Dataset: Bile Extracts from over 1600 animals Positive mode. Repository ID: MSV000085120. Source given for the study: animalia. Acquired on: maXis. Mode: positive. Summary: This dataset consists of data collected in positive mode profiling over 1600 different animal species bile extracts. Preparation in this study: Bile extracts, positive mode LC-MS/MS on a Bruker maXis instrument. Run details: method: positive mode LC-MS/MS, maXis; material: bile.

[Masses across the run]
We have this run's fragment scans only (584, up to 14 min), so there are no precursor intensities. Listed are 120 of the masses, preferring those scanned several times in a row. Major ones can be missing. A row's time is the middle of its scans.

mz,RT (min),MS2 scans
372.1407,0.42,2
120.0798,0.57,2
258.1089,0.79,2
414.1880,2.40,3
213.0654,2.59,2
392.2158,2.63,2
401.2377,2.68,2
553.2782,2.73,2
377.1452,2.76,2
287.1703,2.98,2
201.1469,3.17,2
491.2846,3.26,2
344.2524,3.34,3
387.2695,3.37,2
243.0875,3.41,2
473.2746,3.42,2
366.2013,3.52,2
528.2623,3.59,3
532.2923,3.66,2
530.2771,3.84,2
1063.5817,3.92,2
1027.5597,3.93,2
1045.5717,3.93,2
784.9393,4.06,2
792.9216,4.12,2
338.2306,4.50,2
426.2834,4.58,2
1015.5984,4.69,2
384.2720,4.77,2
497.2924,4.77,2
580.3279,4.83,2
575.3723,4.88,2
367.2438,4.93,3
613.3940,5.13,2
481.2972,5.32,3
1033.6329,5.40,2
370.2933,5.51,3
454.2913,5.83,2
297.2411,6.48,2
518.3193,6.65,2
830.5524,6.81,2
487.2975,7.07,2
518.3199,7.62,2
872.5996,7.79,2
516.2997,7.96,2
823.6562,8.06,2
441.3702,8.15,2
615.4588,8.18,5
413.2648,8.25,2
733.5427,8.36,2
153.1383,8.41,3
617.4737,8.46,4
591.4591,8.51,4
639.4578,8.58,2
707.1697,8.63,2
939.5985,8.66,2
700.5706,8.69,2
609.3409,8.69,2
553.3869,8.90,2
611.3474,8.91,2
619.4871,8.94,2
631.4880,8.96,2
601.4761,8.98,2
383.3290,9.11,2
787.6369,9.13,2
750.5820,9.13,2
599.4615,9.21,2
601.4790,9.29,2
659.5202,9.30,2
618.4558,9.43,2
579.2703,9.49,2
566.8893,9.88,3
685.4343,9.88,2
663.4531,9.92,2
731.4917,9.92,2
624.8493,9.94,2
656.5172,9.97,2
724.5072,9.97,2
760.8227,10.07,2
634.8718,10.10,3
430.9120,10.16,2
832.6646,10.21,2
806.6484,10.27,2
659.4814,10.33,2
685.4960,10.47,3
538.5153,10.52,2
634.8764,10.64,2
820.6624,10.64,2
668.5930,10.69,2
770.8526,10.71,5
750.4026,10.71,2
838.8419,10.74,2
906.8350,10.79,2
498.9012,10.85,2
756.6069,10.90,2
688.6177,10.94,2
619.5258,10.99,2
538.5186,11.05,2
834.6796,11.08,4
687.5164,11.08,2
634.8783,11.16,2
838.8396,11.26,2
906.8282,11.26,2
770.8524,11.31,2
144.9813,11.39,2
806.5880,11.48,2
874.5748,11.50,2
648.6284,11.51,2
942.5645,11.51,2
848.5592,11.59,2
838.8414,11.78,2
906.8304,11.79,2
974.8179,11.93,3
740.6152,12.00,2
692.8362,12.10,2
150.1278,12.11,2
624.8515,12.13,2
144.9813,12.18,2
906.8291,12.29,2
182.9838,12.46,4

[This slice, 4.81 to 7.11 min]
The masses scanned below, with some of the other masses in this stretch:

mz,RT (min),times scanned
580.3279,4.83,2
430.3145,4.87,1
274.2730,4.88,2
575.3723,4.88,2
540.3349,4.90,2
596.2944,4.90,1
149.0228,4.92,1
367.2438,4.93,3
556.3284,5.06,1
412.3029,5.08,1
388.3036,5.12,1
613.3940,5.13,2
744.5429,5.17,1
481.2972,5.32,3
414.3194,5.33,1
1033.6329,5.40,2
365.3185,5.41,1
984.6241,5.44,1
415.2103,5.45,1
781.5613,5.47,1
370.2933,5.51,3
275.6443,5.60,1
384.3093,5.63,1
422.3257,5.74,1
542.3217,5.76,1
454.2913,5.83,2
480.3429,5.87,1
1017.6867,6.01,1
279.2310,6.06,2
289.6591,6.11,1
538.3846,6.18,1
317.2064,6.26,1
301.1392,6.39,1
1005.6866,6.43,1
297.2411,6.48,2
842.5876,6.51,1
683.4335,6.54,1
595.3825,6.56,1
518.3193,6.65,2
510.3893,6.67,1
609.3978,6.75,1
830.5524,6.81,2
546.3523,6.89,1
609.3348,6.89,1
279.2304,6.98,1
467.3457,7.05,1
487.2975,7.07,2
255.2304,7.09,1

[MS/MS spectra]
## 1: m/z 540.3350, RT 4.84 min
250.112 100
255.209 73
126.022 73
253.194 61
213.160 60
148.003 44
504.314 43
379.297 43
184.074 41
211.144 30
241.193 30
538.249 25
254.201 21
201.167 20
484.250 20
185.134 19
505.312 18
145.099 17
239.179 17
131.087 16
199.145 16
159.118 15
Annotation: The ion is best explained as C29H50NO6S+.
Peak assignments:
504.314 C29H46NO4S+ (2 H2O lost)
255.209 C19H27+
253.194 C19H25+
250.112 C10H20NO4S+
241.193 C18H25+
201.167 C12H25S+
185.134 C11H21S+
145.099 C11H13+
126.022 C2H8NO3S+

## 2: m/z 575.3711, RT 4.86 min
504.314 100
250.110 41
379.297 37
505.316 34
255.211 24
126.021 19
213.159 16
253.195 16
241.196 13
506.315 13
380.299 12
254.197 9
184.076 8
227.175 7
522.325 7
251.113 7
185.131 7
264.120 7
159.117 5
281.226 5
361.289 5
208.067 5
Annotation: [M+NH4]+ of C29H51NO7S; a weak lead is CC(CCCC(C)C1CCC2C3C(O)CC4CC(O)CCC4(C)C3CC(O)C12C)C(=O)NCCS(=O)(=O)O or something close to it. Class: Steroids and steroid derivatives.
Chance of each structure for C29H51NO7S [M+NH4]+:
CC(CCCC(C)C1CCC2C3C(O)CC4CC(O)CCC4(C)C3CC(O)C12C)C(=O)NCCS(=O)(=O)O, p=0.15
CC(CCCC(C)C1C(O)CC2C3C(O)CC4CC(O)CCC4(C)C3CCC21C)C(=O)NCCS(=O)(=O)O (in silico), p=0.05
not listed, p=0.80
Peak assignments:
522.325 C29H48NO5S+ (2 H2O + NH3 lost)
506.315 C25H48NO7S+ (C4H7N lost)
504.314 C29H46NO4S+
264.120 C14H18NO4+
250.110 C10H20NO4S+
227.175 C12H23N2O2+
213.159 C11H21N2O2+
185.131 C14H17+
184.076 C12H10NO+
159.117 C12H15+
126.021 C2H8NO3S+

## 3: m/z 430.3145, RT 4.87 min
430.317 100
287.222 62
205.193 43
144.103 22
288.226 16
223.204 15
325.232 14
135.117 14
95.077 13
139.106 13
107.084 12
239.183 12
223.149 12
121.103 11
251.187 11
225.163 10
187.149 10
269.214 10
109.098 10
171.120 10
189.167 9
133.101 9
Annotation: Probably CAR 16:1;O2, C23H43NO6, as [M+H]+. A better scan would help confirm this.
Peak assignments:
430.317 C23H44NO6+ precursor
325.232 C19H33O4+
287.222 C16H31O4+
225.163 C17H21+
223.204 C15H27O+
223.149 C17H19+
205.193 C15H25+
187.149 C14H19+
135.117 C10H15+
133.101 C10H13+
107.084 C8H11+

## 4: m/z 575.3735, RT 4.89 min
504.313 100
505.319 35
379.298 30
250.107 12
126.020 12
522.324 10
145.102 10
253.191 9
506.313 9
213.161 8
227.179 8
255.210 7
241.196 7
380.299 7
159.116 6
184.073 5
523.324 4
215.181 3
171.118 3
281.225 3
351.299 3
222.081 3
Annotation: Likely formula C29H51NO7S ([M+NH4]+, ion C29H55N2O7S+).
Chance of each structure for C29H51NO7S [M+NH4]+:
CC(CCCC(C)C1CCC2C3C(O)CC4CC(O)CCC4(C)C3CC(O)C12C)C(=O)NCCS(=O)(=O)O, p=0.47
not listed, p=0.53
Peak assignments:
522.324 C29H48NO5S+ (2 H2O + NH3 lost)
506.313 C25H48NO7S+ (C4H7N lost)
504.313 C29H46NO4S+
253.191 C14H25N2O2+
227.179 C17H23+
159.116 C12H15+
145.102 C11H13+
126.020 C2H8NO3S+

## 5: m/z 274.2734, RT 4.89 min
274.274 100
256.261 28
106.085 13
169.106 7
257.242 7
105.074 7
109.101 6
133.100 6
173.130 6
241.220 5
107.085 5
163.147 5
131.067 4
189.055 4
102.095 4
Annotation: The ion is C16H36NO2+.

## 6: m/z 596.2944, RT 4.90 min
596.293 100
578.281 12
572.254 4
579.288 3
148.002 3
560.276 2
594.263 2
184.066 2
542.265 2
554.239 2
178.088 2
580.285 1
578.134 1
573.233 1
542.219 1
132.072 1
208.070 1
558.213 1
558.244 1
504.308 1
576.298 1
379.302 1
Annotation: Neutral losses: H2O to 578.281, 2 H2O to 560.276, 3 H2O to 542.265.

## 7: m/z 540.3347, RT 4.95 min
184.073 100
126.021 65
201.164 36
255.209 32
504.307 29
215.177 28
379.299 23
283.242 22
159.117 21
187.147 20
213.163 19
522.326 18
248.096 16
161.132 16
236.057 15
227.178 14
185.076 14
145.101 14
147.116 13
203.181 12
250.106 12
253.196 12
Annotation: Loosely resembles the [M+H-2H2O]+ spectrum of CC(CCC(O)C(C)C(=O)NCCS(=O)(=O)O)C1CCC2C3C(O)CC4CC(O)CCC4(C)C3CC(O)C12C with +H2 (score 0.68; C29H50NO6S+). Formula candidates: C29H50NO6S+ 0.67. If right, neutral C29H49NO6S, [M+H]+. Assuming C29H50NO6S+: peaks explained: 522.326 C29H48NO5S+, 504.307 C29H46NO4S+, 255.209 C19H27+, 250.106 C13H16NO4+, 248.096 C10H18NO4S+, 236.057 C8H14NO5S+, 227.178 C17H23+, 215.177 C16H23+, 213.163 C16H21+, 201.164 C15H21+, 187.147 C14H19+, 161.132 C12H17+, 159.117 C12H15+, 147.116 C11H15+, 145.101 C11H13+, 126.021 C2H8NO3S+. Neutral losses: H2O to 522.326.

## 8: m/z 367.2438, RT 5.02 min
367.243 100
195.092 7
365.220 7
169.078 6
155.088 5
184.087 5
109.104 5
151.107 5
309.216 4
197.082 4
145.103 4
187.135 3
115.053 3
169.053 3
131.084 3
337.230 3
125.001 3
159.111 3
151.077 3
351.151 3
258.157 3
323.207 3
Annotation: Ion formula probably C19H36NaO5+. Another ion of the same compound would help confirm this.

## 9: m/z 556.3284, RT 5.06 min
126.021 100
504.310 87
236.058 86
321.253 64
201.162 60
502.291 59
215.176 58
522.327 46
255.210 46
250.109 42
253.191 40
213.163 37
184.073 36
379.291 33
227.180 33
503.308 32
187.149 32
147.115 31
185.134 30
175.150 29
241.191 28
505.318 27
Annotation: Formula candidates: C29H50NO7S+ 0.21.

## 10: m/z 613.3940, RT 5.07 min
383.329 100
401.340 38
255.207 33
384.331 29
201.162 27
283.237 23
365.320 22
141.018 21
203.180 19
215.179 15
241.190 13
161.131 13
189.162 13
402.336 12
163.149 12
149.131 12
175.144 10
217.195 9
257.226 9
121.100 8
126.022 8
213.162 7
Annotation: Likely formula C33H56O10 ([M+H]+, ion C33H57O10+). Class: Steroids and steroid derivatives.
Peak assignments:
401.340 C27H45O2+
383.329 C27H43O+
283.237 C21H31+
257.226 C19H29+
255.207 C19H27+
217.195 C16H25+
215.179 C16H23+
213.162 C16H21+
203.180 C15H23+
201.162 C15H21+
189.162 C14H21+
163.149 C12H19+
161.131 C12H17+
149.131 C11H17+
141.018 C6H5O4+
121.100 C9H13+

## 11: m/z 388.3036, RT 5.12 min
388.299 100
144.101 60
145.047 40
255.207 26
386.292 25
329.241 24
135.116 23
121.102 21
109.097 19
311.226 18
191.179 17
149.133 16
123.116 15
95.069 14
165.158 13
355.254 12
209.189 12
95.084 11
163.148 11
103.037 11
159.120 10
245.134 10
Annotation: Low-mass fragments fit 163.148 C12H19+, 149.133 C11H17+, 121.102 C9H13+, 103.037 C4H7O3+.

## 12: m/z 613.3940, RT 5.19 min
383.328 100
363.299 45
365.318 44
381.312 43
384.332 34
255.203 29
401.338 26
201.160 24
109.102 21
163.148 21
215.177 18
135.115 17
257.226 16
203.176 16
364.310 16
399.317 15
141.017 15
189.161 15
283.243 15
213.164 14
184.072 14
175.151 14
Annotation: Likely formula C33H56O10 ([M+H]+, ion C33H57O10+). Class: Steroids and steroid derivatives.
Peak assignments:
401.338 C27H45O2+
383.328 C27H43O+
283.243 C21H31+
257.226 C19H29+
215.177 C16H23+
213.164 C16H21+
203.176 C15H23+
189.161 C14H21+
163.148 C12H19+
141.017 C6H5O4+
135.115 C10H15+
109.102 C8H13+

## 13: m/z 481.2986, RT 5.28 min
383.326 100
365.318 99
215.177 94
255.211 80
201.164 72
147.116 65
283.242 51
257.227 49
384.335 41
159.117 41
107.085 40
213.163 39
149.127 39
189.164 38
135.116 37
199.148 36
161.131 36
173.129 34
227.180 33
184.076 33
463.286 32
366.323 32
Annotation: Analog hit: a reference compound | CC(CCCC(C)(O)COS(=O)(=O)O)C1CCC2C3C(O)CC4CC(O)CCC4(C)C3CC(O)C12C | [M+H-2H2O]+ | delta -15.9949 | -O. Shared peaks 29, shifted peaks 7. Ion formula C27H45O5S+. The scaffold is a hypothesis.
Peak assignments:
463.286 C27H43O4S+ (H2O lost)
383.326 C27H43O+ (H2O4S lost)
215.177 C16H23+
213.163 C16H21+
201.164 C15H21+
199.148 C15H19+
189.164 C14H21+
161.131 C12H17+
159.117 C12H15+
147.116 C11H15+
135.116 C10H15+
107.085 C8H11+

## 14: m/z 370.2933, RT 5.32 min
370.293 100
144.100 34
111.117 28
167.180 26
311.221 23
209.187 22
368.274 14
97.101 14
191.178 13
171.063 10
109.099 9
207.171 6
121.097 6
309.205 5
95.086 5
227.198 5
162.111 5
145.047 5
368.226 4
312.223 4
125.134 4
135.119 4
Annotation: The ion is C21H40NO4+. Class: Fatty Acyls.
Peak assignments:
370.293 C21H40NO4+ precursor
311.221 C18H31O4+ (C3H9N lost)
227.198 C14H27O2+
209.187 C14H25O+
191.178 C14H23+
171.063 C8H11O4+
167.180 C12H23+
162.111 C7H16NO3+
144.100 C7H14NO2+
111.117 C8H15+
109.099 C8H13+
97.101 C7H13+
95.086 C7H11+

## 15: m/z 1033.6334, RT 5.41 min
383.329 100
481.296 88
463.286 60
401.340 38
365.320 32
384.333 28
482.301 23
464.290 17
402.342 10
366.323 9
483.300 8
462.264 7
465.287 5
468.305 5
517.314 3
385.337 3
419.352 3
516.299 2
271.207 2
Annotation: Ion formula probably C54H97O14S2+.

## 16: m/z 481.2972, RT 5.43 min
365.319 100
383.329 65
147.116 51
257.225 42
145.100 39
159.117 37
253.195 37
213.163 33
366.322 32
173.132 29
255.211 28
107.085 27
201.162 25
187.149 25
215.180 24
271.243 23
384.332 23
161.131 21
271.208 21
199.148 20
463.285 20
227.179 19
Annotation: Level 3: related to the [M+H-H2O]+ ion of CARP toxin, CC(CCCC(CO)COS(=O)(=O)O)C1CCC2C3C(O)CC4CC(O)CCC4(C)C3CC(O)C12C, with -H2O2 (-34.0055 Da). 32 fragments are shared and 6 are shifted. Ion formula C27H45O5S+. Treat the relationship as a lead only.
Peak assignments:
383.329 C27H43O+ (H2O4S lost)
365.319 C24H45S+
257.225 C19H29+
213.163 C16H21+
201.162 C15H21+
173.132 C13H17+
161.131 C12H17+
159.117 C12H15+
147.116 C11H15+
145.100 C11H13+
107.085 C8H11+

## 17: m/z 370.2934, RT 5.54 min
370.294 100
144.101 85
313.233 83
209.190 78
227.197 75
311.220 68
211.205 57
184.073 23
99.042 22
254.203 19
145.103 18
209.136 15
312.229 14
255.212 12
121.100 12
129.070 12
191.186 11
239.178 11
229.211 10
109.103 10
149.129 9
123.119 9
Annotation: The ion is C21H40NO4+.
Peak assignments:
370.294 C21H40NO4+ precursor
313.233 C18H33O4+ (C3H7N lost)
311.220 C18H31O4+ (C3H9N lost)
255.212 C19H27+
239.178 C18H23+
227.197 C14H27O2+
211.205 C14H27O+
209.190 C14H25O+
144.101 C7H14NO2+
129.070 C10H9+
121.100 C9H13+
99.042 C5H7O2+

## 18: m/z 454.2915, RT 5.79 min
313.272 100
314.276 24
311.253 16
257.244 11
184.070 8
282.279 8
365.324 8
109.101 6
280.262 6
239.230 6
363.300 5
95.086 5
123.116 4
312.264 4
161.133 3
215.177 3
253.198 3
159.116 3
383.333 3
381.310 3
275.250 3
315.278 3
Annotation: The ion is C21H45NO7P+. Class: Glycerophospholipids.
Peak assignments:
363.300 C20H44O3P+ (CHNO4 lost)
313.272 C19H37O3+
311.253 C19H35O3+
282.279 C18H36NO+
280.262 C18H34NO+
257.244 C16H33O2+
184.070 C5H15NO4P+
123.116 C9H15+
109.101 C8H13+
95.086 C7H11+

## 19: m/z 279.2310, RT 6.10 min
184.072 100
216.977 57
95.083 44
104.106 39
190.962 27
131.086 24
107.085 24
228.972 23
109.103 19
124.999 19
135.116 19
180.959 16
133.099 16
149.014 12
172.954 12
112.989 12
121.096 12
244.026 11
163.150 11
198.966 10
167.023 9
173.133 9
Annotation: Unknown.

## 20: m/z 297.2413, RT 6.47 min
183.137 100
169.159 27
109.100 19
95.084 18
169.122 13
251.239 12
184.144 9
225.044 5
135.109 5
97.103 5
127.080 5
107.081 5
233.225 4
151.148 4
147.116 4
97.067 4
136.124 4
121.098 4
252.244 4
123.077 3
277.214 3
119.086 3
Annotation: Ion formula probably C18H33O3+.
Peak assignments:
233.225 C17H29+ (CH2O2 + H2O lost)
183.137 C11H19O2+
169.159 C11H21O+
169.122 C10H17O2+
151.148 C11H19+
109.100 C8H13+
95.084 C7H11+

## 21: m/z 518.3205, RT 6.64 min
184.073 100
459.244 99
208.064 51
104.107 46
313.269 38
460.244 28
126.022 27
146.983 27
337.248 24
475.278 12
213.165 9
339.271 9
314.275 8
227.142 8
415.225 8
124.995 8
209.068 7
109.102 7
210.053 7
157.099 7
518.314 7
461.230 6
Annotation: The ion is C24H50NNaO7P+.
Peak assignments:
518.314 C24H50NNaO7P+ precursor
475.278 C22H45NaO7P+ (C2H5N lost)
460.244 C20H40NNaO7P+ (C4H10 lost)
459.244 C21H41NaO7P+ (C3H9N lost)
313.269 C19H37O3+
213.165 C16H21+
146.983 C4H4O4P+
109.102 C8H13+
104.107 C5H14NO+

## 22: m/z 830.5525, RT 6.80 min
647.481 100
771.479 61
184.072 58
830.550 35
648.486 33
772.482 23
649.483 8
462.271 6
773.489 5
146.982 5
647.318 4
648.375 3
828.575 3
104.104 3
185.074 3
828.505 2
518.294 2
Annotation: Probably PC 34:1;O3, C42H82NO11P, as [M+Na]+.
Peak assignments:
830.550 C42H82NNaO11P+ precursor
773.489 C39H75NaO11P+ (C3H7N lost)
771.479 C39H73NaO11P+ (C3H9N lost)

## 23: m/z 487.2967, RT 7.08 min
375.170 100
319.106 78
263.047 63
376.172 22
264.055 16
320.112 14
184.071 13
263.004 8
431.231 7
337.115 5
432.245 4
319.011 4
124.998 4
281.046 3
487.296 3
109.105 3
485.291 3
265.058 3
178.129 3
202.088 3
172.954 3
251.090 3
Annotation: Tentatively CC(C)(C)c1cc2c(c(C(C)(C)C)c1)OP(=O)(O)Oc1c(cc(C(C)(C)C)cc1C(C)(C)C)C2 (C29H43O4P, [M+H]+).
Chance of each structure for C29H43O4P [M+H]+:
CC(C)(C)c1cc2c(c(C(C)(C)C)c1)OP(=O)(O)Oc1c(cc(C(C)(C)C)cc1C(C)(C)C)C2, p=0.56
not listed, p=0.44
Peak assignments:
431.231 C25H36O4P+ (C4H8 lost)
375.170 C21H28O4P+
319.106 C17H20O4P+

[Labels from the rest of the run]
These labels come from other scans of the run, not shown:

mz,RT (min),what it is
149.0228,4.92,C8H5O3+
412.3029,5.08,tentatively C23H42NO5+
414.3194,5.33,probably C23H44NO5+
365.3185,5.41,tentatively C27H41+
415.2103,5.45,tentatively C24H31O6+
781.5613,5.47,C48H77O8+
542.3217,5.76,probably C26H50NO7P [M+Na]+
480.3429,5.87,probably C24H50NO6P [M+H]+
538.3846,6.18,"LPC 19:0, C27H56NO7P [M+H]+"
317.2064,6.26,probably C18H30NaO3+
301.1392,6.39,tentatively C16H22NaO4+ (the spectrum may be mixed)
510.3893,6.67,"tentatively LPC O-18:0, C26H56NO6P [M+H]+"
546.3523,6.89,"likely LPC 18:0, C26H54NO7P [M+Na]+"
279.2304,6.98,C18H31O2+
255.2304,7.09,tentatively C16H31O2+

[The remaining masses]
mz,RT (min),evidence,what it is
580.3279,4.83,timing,probably [M+Na]+ of the molecule that gives 575.3723 (C29H51NO7S)
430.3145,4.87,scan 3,"likely CAR 16:1;O2, C23H43NO6 [M+H]+"
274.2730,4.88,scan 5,probably C16H36NO2+
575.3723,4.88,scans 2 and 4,"tentatively CC(CCCC(C)C1CCC2C3C(O)CC4CC(O)CCC4(C)C3CC(O)C12C)C(=O)NCCS(=O)(=O)O or an isomer, C29H51NO7S [M+NH4]+"
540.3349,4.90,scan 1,C29H50NO6S+
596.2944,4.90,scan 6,unknown
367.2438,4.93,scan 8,tentatively C19H36NaO5+
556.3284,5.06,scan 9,unknown
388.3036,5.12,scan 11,unknown
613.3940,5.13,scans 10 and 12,probably C33H56O10 [M+H]+
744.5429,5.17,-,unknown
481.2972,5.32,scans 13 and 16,C27H45O5S+
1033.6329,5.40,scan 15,tentatively C54H97O14S2+
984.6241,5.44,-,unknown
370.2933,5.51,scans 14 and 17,C21H40NO4+
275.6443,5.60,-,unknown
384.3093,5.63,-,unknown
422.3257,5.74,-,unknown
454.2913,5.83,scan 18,C21H45NO7P+
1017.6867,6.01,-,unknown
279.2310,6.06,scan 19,unknown
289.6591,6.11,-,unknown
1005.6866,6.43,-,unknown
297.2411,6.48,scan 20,tentatively C18H33O3+
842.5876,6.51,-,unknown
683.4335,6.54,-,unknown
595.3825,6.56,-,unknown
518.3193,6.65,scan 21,C24H50NNaO7P+
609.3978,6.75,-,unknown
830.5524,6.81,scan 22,"likely PC 34:1;O3, C42H82NO11P [M+Na]+"
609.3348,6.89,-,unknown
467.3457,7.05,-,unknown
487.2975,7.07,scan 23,"tentatively CC(C)(C)c1cc2c(c(C(C)(C)C)c1)OP(=O)(O)Oc1c(cc(C(C)(C)C)cc1C(C)(C)C)C2, C29H43O4P [M+H]+, usually a lab contaminant"

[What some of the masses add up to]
- At 4.88 min, 2 masses probably come from one molecule, tentatively CC(CCCC(C)C1CCC2C3C(O)CC4CC(O)CCC4(C)C3CC(O)C12C)C(=O)NCCS(=O)(=O)O or an isomer (C29H51NO7S): 575.3723 [M+NH4]+ and 580.3279 [M+Na]+.